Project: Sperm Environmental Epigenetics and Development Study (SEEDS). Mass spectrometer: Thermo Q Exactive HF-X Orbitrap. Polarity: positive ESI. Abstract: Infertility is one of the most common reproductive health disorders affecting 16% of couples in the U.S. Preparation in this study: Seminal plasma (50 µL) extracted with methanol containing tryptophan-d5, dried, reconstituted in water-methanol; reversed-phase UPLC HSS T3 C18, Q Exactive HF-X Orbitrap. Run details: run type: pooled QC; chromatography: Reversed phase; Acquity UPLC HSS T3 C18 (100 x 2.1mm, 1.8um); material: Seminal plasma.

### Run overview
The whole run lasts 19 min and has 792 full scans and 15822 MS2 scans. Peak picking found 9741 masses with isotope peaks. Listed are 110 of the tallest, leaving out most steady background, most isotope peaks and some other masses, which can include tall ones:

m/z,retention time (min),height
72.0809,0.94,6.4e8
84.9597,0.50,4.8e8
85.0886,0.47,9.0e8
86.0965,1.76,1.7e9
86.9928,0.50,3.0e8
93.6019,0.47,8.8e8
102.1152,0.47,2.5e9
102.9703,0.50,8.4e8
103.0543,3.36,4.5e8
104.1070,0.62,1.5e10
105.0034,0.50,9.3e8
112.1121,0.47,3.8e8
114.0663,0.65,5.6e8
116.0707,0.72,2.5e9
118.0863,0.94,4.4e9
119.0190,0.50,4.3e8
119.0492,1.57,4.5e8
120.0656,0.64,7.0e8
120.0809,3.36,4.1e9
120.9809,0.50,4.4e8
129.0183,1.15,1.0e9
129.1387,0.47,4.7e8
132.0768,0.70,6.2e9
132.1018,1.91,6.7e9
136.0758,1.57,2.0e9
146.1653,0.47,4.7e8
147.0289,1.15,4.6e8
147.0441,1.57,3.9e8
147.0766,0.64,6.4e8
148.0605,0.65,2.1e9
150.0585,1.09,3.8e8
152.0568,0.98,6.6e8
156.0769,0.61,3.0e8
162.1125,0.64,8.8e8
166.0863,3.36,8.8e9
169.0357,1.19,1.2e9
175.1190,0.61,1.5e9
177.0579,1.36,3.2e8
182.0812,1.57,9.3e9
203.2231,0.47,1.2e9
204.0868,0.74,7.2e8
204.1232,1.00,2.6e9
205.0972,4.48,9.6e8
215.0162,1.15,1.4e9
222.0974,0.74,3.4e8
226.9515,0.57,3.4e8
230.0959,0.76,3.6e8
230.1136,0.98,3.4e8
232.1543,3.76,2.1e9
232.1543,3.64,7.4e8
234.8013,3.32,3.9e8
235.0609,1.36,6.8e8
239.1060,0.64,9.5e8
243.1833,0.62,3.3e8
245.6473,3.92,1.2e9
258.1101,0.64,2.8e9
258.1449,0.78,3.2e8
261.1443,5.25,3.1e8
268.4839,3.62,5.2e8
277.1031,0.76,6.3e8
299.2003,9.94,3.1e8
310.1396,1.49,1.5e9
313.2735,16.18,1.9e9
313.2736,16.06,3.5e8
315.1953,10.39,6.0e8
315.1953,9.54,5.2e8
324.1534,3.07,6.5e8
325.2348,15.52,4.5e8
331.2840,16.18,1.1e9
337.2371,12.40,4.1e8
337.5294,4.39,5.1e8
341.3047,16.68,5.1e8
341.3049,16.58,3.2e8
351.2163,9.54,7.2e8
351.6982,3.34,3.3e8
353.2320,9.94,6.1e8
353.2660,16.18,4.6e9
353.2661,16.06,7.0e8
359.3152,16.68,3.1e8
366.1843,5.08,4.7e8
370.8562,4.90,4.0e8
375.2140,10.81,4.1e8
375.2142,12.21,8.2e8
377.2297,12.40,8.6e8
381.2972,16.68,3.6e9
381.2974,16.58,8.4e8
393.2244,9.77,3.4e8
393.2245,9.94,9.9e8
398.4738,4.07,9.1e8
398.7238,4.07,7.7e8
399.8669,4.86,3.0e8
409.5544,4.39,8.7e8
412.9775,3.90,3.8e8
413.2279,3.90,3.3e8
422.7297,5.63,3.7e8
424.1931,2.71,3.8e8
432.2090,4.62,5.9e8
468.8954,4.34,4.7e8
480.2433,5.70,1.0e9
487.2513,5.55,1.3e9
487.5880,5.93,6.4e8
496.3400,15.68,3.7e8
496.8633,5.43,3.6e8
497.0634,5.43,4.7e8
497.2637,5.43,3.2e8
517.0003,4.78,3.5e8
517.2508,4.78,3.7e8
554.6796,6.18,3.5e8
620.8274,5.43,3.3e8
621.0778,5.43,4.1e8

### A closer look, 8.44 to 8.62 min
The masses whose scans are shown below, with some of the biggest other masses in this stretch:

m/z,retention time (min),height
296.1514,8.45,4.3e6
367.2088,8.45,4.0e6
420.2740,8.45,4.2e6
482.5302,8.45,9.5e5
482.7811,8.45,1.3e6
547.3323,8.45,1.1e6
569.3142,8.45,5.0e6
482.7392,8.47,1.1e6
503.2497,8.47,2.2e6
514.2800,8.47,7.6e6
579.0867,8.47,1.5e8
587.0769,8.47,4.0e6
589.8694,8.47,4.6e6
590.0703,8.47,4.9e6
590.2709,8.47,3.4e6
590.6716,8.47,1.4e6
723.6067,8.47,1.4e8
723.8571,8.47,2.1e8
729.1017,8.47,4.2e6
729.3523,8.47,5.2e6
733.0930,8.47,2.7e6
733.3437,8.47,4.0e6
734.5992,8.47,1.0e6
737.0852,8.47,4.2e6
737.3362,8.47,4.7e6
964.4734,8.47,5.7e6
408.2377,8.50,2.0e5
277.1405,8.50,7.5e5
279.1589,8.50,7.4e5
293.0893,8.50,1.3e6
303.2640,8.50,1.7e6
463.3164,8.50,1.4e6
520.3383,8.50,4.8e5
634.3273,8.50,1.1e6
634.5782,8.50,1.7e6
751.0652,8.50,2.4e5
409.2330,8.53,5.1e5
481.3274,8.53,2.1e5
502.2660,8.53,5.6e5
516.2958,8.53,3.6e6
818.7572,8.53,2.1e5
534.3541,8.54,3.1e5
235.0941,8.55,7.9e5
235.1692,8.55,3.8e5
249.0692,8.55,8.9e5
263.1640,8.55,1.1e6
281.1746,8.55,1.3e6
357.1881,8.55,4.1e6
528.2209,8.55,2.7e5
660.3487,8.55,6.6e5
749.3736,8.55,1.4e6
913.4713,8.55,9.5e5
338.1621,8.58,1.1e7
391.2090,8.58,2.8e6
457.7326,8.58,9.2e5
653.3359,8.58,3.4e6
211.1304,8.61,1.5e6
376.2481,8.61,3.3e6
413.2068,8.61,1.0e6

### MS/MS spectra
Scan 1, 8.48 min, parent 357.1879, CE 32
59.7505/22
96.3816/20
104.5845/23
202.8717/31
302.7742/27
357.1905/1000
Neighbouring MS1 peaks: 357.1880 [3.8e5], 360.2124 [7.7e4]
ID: Best ion formula, uncertain: C16H30NaO7+. A better scan would help confirm this.

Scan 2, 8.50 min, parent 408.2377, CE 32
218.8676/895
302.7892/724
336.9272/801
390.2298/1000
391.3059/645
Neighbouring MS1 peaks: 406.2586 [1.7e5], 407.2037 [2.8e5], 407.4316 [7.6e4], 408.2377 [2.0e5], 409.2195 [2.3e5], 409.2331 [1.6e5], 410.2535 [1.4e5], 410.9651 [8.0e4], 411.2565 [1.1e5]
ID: Best ion formula, uncertain: C22H34NO6+.

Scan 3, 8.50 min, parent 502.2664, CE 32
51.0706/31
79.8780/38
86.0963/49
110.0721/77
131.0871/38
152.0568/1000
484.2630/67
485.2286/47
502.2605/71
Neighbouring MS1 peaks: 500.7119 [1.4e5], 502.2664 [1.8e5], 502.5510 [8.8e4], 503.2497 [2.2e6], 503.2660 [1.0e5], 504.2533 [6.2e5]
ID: Best ion formula, uncertain: C25H36N5O6+.
Fragment ions: 502.2605: C25H36N5O6+ (precursor) | 152.0568: C5H6N5O+ | 110.0721: C5H8N3+ | 86.0963: C5H12N+
Possible structures for C25H35N5O6 [M+H]+ (probability): 0.12 O=C(CCCC=CCC1C(=O)CC(O)C1C=CC(O)CCCCCO)Nc1nc2[nH]cnc2c(=O)[nH]1 (in silico) | 0.88 none of these

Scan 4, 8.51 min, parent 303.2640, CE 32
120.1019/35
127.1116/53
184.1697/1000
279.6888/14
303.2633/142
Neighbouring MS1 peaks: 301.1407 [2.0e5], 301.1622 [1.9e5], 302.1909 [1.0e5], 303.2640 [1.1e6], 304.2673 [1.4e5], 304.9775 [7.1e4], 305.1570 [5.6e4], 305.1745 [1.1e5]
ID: Tentatively CCCCCCCC(=O)NCCC[N+](C)(C)CC(O)CO (C16H35N2O3, [M]+).
Fragment ions: 303.2633: C16H35N2O3+ (precursor) | 184.1697: C11H22NO+ (loss of C5H13NO2) | 127.1116: C8H15O+ (loss of C8H20N2O2)
Possible structures for C16H35N2O3 [M]+ (probability): 0.51 CCCCCCCC(=O)NCCC[N+](C)(C)CC(O)CO | 0.49 none of these

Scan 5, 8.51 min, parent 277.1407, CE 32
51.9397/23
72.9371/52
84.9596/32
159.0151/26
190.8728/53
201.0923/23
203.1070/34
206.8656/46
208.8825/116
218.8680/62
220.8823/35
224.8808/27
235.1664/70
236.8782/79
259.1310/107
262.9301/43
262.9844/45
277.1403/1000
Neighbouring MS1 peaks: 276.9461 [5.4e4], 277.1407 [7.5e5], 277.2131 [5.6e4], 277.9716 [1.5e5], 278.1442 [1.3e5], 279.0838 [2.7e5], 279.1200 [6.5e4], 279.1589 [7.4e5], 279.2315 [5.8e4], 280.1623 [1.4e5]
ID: Reads as inorganic or metal-containing ion. A better scan would help confirm this.

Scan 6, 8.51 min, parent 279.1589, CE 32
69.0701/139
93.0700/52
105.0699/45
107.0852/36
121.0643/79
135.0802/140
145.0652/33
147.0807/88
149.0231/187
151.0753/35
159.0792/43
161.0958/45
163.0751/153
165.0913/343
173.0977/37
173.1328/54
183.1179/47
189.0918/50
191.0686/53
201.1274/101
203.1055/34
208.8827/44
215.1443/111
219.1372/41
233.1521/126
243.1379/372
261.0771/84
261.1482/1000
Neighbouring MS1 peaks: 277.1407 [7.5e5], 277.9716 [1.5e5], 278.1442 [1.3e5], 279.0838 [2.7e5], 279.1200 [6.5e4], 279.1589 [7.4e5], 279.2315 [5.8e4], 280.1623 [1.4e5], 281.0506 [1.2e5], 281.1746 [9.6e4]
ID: Likely formula C16H22O4 ([M+H]+, ion C16H23O4+).
Fragment ions: 261.1482: C16H21O3+ (loss of H2O) | 243.1379: C16H19O2+ (loss of 2 H2O) | 219.1372: C14H19O2+ (loss of C2H4O2) | 201.1274: C14H17O+ (loss of C2H6O3) | 189.0918: C12H13O2+ (loss of C4H10O2) | 183.1179: C14H15+ | 173.1328: C13H17+ (loss of C3H6O4) | 165.0913: C10H13O2+ (loss of C6H10O2) | 163.0751: C10H11O2+ (loss of C6H12O2) | 161.0958: C11H13O+ (loss of C5H10O3) | 149.0231: C8H5O3+ (loss of C8H18O) | 147.0807: C10H11O+ (loss of C6H12O3) | 135.0802: C9H11O+ (loss of C7H12O3) | 121.0643: C8H9O+ (loss of C8H14O3) | 105.0699: C8H9+ (loss of C8H14O4) | 93.0700: C7H9+ (loss of C9H14O4) | 69.0701: C5H9+
Possible structures for C16H22O4 [M+H]+ (probability): 0.21 CC1=C(C)C(=O)C(CCCCCCC(=O)O)=C(C)C1=O | 0.79 none of these

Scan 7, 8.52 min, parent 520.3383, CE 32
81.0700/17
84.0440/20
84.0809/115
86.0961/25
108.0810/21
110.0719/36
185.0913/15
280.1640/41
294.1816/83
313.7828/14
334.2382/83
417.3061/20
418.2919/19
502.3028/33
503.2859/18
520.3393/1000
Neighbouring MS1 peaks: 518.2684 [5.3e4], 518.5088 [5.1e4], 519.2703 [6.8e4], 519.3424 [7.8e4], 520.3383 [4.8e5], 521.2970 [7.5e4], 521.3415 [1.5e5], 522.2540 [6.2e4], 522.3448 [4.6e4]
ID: Best ion formula, uncertain: C28H46N3O6+. This ion alone may not settle the call.
Fragment ions: 520.3393: C28H46N3O6+ (precursor) | 502.3028: C28H42N2O6+• | 418.2919: C20H40N3O6+ (loss of C8H6) | 334.2382: C20H32NO3+ (loss of C8H14N2O3) | 294.1816: C15H24N3O3+ | 185.0913: C8H13N2O3+ | 110.0719: C5H8N3+ | 108.0810: C7H10N+ | 86.0961: C5H12N+ | 84.0809: C5H10N+ | 84.0440: C4H6NO+ | 81.0700: C6H9+

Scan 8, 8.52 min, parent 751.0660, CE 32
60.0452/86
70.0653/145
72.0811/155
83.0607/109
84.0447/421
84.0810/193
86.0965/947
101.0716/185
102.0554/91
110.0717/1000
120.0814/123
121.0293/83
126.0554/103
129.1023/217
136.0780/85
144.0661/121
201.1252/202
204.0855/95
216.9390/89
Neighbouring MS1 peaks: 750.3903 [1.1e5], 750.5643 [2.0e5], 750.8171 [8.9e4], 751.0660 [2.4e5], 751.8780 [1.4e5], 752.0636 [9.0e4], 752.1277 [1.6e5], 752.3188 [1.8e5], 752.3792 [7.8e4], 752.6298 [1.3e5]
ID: Low-mass fragments fit 144.0661 C6H10NO3+, 129.1023 C6H13N2O+, 126.0554 C6H8NO2+, 120.0814 C8H10N+, 110.0717 C5H8N3+, 102.0554 C4H8NO2+, 101.0716 C4H9N2O+, 86.0965 C5H12N+, 84.0810 C5H10N+, 84.0447 C4H6NO+, 83.0607 C4H7N2+, 72.0811 C4H10N+, 70.0653 C4H8N+. The spectrum may be mixed.

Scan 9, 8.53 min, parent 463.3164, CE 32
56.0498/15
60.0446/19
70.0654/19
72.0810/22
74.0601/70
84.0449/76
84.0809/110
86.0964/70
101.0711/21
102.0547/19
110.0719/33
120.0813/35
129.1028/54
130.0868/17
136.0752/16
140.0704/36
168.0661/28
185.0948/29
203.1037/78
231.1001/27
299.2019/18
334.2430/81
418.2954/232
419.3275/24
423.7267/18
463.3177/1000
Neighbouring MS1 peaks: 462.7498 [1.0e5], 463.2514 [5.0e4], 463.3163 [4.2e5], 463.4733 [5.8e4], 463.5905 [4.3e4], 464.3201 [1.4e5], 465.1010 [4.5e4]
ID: Best ion formula, uncertain: C26H43N2O5+. A better scan would help confirm this.
Fragment ions: 463.3177: C26H43N2O5+ (precursor) | 419.3275: C25H43N2O3+ (loss of CO2) | 418.2954: C25H40NO4+ (loss of CH3NO) | 299.2019: C20H27O2+ (loss of C6H16N2O3) | 203.1037: C8H15N2O4+ | 168.0661: C8H10NO3+ | 140.0704: C7H10NO2+ | 136.0752: C8H10NO+ | 130.0868: C6H12NO2+ | 129.1028: C6H13N2O+ | 120.0813: C8H10N+ | 102.0547: C4H8NO2+ | 101.0711: C4H9N2O+ | 86.0964: C5H12N+ | 84.0809: C5H10N+ | 84.0449: C4H6NO+ | 74.0601: C3H8NO+ | 72.0810: C4H10N+ | 70.0654: C4H8N+ | 60.0446: C2H6NO+ | 56.0498: C3H6N+

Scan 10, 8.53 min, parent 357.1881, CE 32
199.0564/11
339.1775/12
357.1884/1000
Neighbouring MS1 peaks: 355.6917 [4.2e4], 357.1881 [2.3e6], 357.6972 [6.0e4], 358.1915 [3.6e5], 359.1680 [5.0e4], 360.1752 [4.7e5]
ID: Best ion formula, uncertain: C16H30NaO7+. A better scan would help confirm this.
Fragment ions: 357.1884: C16H30NaO7+ (precursor) | 339.1775: C16H28NaO6+ (loss of H2O)

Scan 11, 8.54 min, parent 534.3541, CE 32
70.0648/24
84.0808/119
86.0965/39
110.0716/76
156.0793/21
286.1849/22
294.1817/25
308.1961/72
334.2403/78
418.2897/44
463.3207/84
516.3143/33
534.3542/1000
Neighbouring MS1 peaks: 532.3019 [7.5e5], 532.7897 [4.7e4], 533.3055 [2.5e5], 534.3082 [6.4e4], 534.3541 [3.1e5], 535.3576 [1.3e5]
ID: Low-mass fragments fit 110.0716 C5H8N3+, 86.0965 C5H12N+, 84.0808 C5H10N+, 70.0648 C4H8N+.

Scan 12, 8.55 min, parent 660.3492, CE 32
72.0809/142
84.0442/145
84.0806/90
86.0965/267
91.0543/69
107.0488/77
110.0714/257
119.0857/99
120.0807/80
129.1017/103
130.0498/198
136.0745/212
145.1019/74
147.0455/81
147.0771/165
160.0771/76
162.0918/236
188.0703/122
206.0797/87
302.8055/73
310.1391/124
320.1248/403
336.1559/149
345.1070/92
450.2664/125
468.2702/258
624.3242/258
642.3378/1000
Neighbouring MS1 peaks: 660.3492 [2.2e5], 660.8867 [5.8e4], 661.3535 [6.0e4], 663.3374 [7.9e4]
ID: Candidate ion formulas, none certain: C33H45F3N7O4+, score 0.68; C34H50N3O10+, score 0.31. The first would be C33H44F3N7O4 as [M+H]+. Assuming C33H45F3N7O4+: fragment formulas: 642.3378 C33H43F3N7O3+, 160.0771 C7H11FNO2+, 147.0771 C5H11N2O3+, 147.0455 C6H8FO3+, 130.0498 C5H8NO3+, 129.1017 C6H13N2O+, 120.0807 C8H10N+, 119.0857 C9H11+, 110.0714 C5H8N3+, 107.0488 C7H7O+, 91.0543 C7H7+, 86.0965 C5H12N+, 84.0806 C5H10N+, 84.0442 C4H6NO+, 72.0809 C4H10N+. Precursor loses H2O to 642.3378.

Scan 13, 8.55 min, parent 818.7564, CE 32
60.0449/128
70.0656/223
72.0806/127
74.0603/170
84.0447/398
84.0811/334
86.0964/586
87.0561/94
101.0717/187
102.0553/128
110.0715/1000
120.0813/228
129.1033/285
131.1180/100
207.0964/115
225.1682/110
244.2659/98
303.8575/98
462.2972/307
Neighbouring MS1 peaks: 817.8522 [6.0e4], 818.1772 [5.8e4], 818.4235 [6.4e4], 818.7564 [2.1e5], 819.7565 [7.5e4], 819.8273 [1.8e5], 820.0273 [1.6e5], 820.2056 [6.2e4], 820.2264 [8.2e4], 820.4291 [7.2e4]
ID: Low-mass fragments fit 131.1180 C6H15N2O+, 120.0813 C8H10N+, 110.0715 C5H8N3+, 102.0553 C4H8NO2+, 86.0964 C5H12N+, 84.0811 C5H10N+, 84.0447 C4H6NO+, 74.0603 C3H8NO+, 72.0806 C4H10N+, 70.0656 C4H8N+, 60.0449 C2H6NO+.

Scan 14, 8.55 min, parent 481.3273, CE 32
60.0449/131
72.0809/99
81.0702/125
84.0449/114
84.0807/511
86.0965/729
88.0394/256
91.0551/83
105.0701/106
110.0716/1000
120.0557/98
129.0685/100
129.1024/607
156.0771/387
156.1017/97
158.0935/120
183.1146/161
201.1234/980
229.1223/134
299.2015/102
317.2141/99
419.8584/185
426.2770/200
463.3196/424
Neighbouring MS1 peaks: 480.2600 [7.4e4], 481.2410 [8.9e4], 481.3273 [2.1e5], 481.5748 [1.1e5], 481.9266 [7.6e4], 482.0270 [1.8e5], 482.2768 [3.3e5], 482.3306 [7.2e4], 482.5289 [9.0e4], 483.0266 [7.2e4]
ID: Composition C26H45N2O6+; not identified further. A better scan would help confirm this. The spectrum may be mixed.
Fragment ions: 229.1223: C15H17O2+ | 201.1234: C9H17N2O3+ | 156.1017: C8H14NO2+ | 129.1024: C6H13N2O+ | 105.0701: C8H9+ | 91.0551: C7H7+ | 88.0394: C3H6NO2+ | 86.0965: C5H12N+ | 84.0807: C5H10N+ | 84.0449: C4H6NO+ | 81.0702: C6H9+ | 72.0809: C4H10N+ | 60.0449: C2H6NO+

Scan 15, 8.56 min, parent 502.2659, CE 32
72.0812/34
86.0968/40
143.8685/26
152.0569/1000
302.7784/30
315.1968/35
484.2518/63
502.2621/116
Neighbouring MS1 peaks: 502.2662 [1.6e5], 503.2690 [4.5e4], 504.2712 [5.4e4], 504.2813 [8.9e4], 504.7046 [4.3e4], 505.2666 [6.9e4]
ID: Best ion formula, uncertain: C25H36N5O6+.
Fragment ions: 502.2621: C25H36N5O6+ (precursor) | 152.0569: C5H6N5O+
Possible structures for C25H35N5O6 [M+H]+ (probability): 0.12 O=C(CCCC=CCC1C(=O)CC(O)C1C=CC(O)CCCCCO)Nc1nc2[nH]cnc2c(=O)[nH]1 (in silico) | 0.88 none of these

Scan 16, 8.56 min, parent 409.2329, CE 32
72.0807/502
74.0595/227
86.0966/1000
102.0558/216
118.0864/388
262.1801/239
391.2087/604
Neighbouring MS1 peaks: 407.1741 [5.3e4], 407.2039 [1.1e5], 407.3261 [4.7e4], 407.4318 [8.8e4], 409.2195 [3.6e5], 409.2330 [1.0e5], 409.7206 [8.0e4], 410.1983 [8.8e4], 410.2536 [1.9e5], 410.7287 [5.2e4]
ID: Low-mass fragments fit 118.0864 C5H12NO2+, 86.0966 C5H12N+, 74.0595 C3H8NO+, 72.0807 C4H10N+. The spectrum may be mixed.

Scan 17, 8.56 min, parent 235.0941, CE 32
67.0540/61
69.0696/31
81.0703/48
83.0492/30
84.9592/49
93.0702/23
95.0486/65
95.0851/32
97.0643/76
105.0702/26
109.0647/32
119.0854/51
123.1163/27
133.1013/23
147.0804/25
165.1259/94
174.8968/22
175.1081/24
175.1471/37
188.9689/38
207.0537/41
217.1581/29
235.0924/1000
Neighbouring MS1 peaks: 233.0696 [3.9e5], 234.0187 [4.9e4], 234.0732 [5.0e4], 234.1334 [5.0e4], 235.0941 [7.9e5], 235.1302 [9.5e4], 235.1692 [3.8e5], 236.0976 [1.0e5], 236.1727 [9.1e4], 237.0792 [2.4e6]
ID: Low-mass fragments fit 133.1013 C10H13+, 119.0854 C9H11+, 109.0647 C7H9O+, 105.0702 C8H9+, 95.0851 C7H11+, 93.0702 C7H9+, 83.0492 C5H7O+, 81.0703 C6H9+, 69.0696 C5H9+, 67.0540 C5H7+.

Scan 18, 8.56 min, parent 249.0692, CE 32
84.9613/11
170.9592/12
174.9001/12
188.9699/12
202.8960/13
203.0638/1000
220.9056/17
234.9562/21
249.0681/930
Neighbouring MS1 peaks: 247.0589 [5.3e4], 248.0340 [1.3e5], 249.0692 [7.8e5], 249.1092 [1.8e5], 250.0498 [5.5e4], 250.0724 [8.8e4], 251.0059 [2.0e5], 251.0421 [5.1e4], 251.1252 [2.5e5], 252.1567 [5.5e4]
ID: Likely formula C12H12N2O2S ([M+H]+, ion C12H13N2O2S+).
Fragment ions: 249.0681: C12H13N2O2S+ (precursor) | 203.0638: C11H11N2S+ (loss of CH2O2)

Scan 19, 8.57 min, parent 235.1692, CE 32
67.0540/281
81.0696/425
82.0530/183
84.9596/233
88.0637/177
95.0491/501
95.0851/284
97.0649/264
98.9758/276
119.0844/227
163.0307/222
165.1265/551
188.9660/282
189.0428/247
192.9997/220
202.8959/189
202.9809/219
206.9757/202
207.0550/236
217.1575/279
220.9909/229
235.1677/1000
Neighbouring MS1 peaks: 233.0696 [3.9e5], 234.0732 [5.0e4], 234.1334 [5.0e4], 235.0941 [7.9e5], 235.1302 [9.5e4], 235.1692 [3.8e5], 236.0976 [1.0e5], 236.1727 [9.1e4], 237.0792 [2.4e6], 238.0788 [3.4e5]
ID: Composition C15H23O2+; not identified further. The spectrum may be mixed.

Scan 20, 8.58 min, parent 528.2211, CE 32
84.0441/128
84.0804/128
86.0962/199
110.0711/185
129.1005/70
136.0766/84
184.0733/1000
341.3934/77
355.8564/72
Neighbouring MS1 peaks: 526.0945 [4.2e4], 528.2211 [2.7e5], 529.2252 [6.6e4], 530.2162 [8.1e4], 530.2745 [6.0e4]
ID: Low-mass fragments fit 110.0711 C5H8N3+, 86.0962 C5H12N+, 84.0804 C5H10N+, 84.0441 C4H6NO+.

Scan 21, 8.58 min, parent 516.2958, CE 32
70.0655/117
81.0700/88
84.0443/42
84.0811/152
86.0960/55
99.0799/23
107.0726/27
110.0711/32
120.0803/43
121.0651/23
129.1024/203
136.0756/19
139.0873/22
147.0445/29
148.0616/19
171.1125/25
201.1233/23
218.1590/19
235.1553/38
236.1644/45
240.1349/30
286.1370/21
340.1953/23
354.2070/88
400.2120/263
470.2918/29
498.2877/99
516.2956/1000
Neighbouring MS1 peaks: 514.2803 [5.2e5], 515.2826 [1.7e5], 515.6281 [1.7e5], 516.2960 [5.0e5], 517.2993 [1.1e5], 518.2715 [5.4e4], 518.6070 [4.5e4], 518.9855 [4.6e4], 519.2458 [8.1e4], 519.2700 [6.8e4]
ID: Likely formula C29H41NO7 ([M+H]+, ion C29H42NO7+). A better scan would help confirm this.
Fragment ions: 516.2956: C29H42NO7+ (precursor) | 470.2918: C28H40NO5+ (loss of CH2O2) | 400.2120: C23H30NO5+ (loss of C6H12O2) | 354.2070: C22H28NO3+ (loss of C7H14O4) | 240.1349: C13H20O4+• | 236.1644: C14H22NO2+ | 147.0445: C9H7O2+ | 136.0756: C8H10NO+ | 121.0651: C8H9O+ | 120.0803: C8H10N+ | 107.0726: C7H9N+• | 99.0799: C6H11O+ | 86.0960: C5H12N+ | 84.0811: C5H10N+ | 84.0443: C4H6NO+ | 81.0700: C6H9+ | 70.0655: C4H8N+

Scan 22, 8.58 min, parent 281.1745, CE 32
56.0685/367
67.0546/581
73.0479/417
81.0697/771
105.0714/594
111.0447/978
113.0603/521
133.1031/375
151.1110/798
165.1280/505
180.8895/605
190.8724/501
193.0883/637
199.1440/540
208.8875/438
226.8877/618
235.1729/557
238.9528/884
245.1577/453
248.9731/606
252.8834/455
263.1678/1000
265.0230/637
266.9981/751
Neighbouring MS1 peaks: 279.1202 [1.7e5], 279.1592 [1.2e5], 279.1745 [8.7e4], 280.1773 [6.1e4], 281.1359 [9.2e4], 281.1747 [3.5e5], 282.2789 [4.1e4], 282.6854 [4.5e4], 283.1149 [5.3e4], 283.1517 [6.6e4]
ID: Best ion formula, uncertain: C16H25O4+.

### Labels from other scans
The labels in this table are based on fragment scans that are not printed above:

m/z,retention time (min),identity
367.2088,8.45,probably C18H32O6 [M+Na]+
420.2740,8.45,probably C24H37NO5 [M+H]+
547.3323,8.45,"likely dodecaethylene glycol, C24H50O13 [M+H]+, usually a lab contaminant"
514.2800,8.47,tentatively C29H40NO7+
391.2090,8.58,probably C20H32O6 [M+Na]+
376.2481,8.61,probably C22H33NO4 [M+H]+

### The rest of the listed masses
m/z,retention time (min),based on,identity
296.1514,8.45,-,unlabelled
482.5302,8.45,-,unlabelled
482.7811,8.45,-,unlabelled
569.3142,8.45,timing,"probably [M+Na]+ of the molecule that gives 547.3323 (likely dodecaethylene glycol), usually a lab contaminant"
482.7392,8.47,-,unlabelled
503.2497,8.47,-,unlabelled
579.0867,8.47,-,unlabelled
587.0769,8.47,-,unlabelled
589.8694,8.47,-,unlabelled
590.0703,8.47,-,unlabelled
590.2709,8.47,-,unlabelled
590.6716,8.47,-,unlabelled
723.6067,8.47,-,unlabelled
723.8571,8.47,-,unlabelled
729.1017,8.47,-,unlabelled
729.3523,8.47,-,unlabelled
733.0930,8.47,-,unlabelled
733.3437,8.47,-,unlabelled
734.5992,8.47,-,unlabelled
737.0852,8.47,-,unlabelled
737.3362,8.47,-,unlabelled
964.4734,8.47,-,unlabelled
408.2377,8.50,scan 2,tentatively C22H34NO6+
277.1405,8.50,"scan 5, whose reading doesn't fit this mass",unlabelled
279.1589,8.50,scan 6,probably C16H22O4 [M+H]+
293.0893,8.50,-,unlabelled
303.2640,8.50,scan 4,"tentatively CCCCCCCC(=O)NCCC[N+](C)(C)CC(O)CO, C16H35N2O3 [M]+"
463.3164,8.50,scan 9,tentatively C26H43N2O5+
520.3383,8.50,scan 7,tentatively C28H46N3O6+
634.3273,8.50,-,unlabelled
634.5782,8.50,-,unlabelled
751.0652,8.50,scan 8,unlabelled
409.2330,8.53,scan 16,unlabelled
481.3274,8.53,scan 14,probably C26H45N2O6+ (the spectrum may be mixed)
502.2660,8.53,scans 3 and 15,tentatively C25H36N5O6+
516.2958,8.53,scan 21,probably C29H41NO7 [M+H]+
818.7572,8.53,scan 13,unlabelled
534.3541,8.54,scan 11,unlabelled
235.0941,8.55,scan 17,unlabelled
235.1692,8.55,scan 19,probably C15H23O2+ (the spectrum may be mixed)
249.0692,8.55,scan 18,probably C12H12N2O2S [M+H]+
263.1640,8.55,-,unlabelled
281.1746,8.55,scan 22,tentatively C16H25O4+
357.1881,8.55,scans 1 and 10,tentatively C16H30NaO7+
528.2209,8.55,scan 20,unlabelled
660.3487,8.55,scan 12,unlabelled
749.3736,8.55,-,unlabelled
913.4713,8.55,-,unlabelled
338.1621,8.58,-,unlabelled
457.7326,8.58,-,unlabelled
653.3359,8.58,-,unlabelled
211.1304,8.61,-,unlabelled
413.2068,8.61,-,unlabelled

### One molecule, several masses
- At 8.45 min, 2 masses probably come from one molecule, likely dodecaethylene glycol (C24H50O13), usually a lab contaminant: 547.3323 [M+H]+ and 569.3142 [M+Na]+.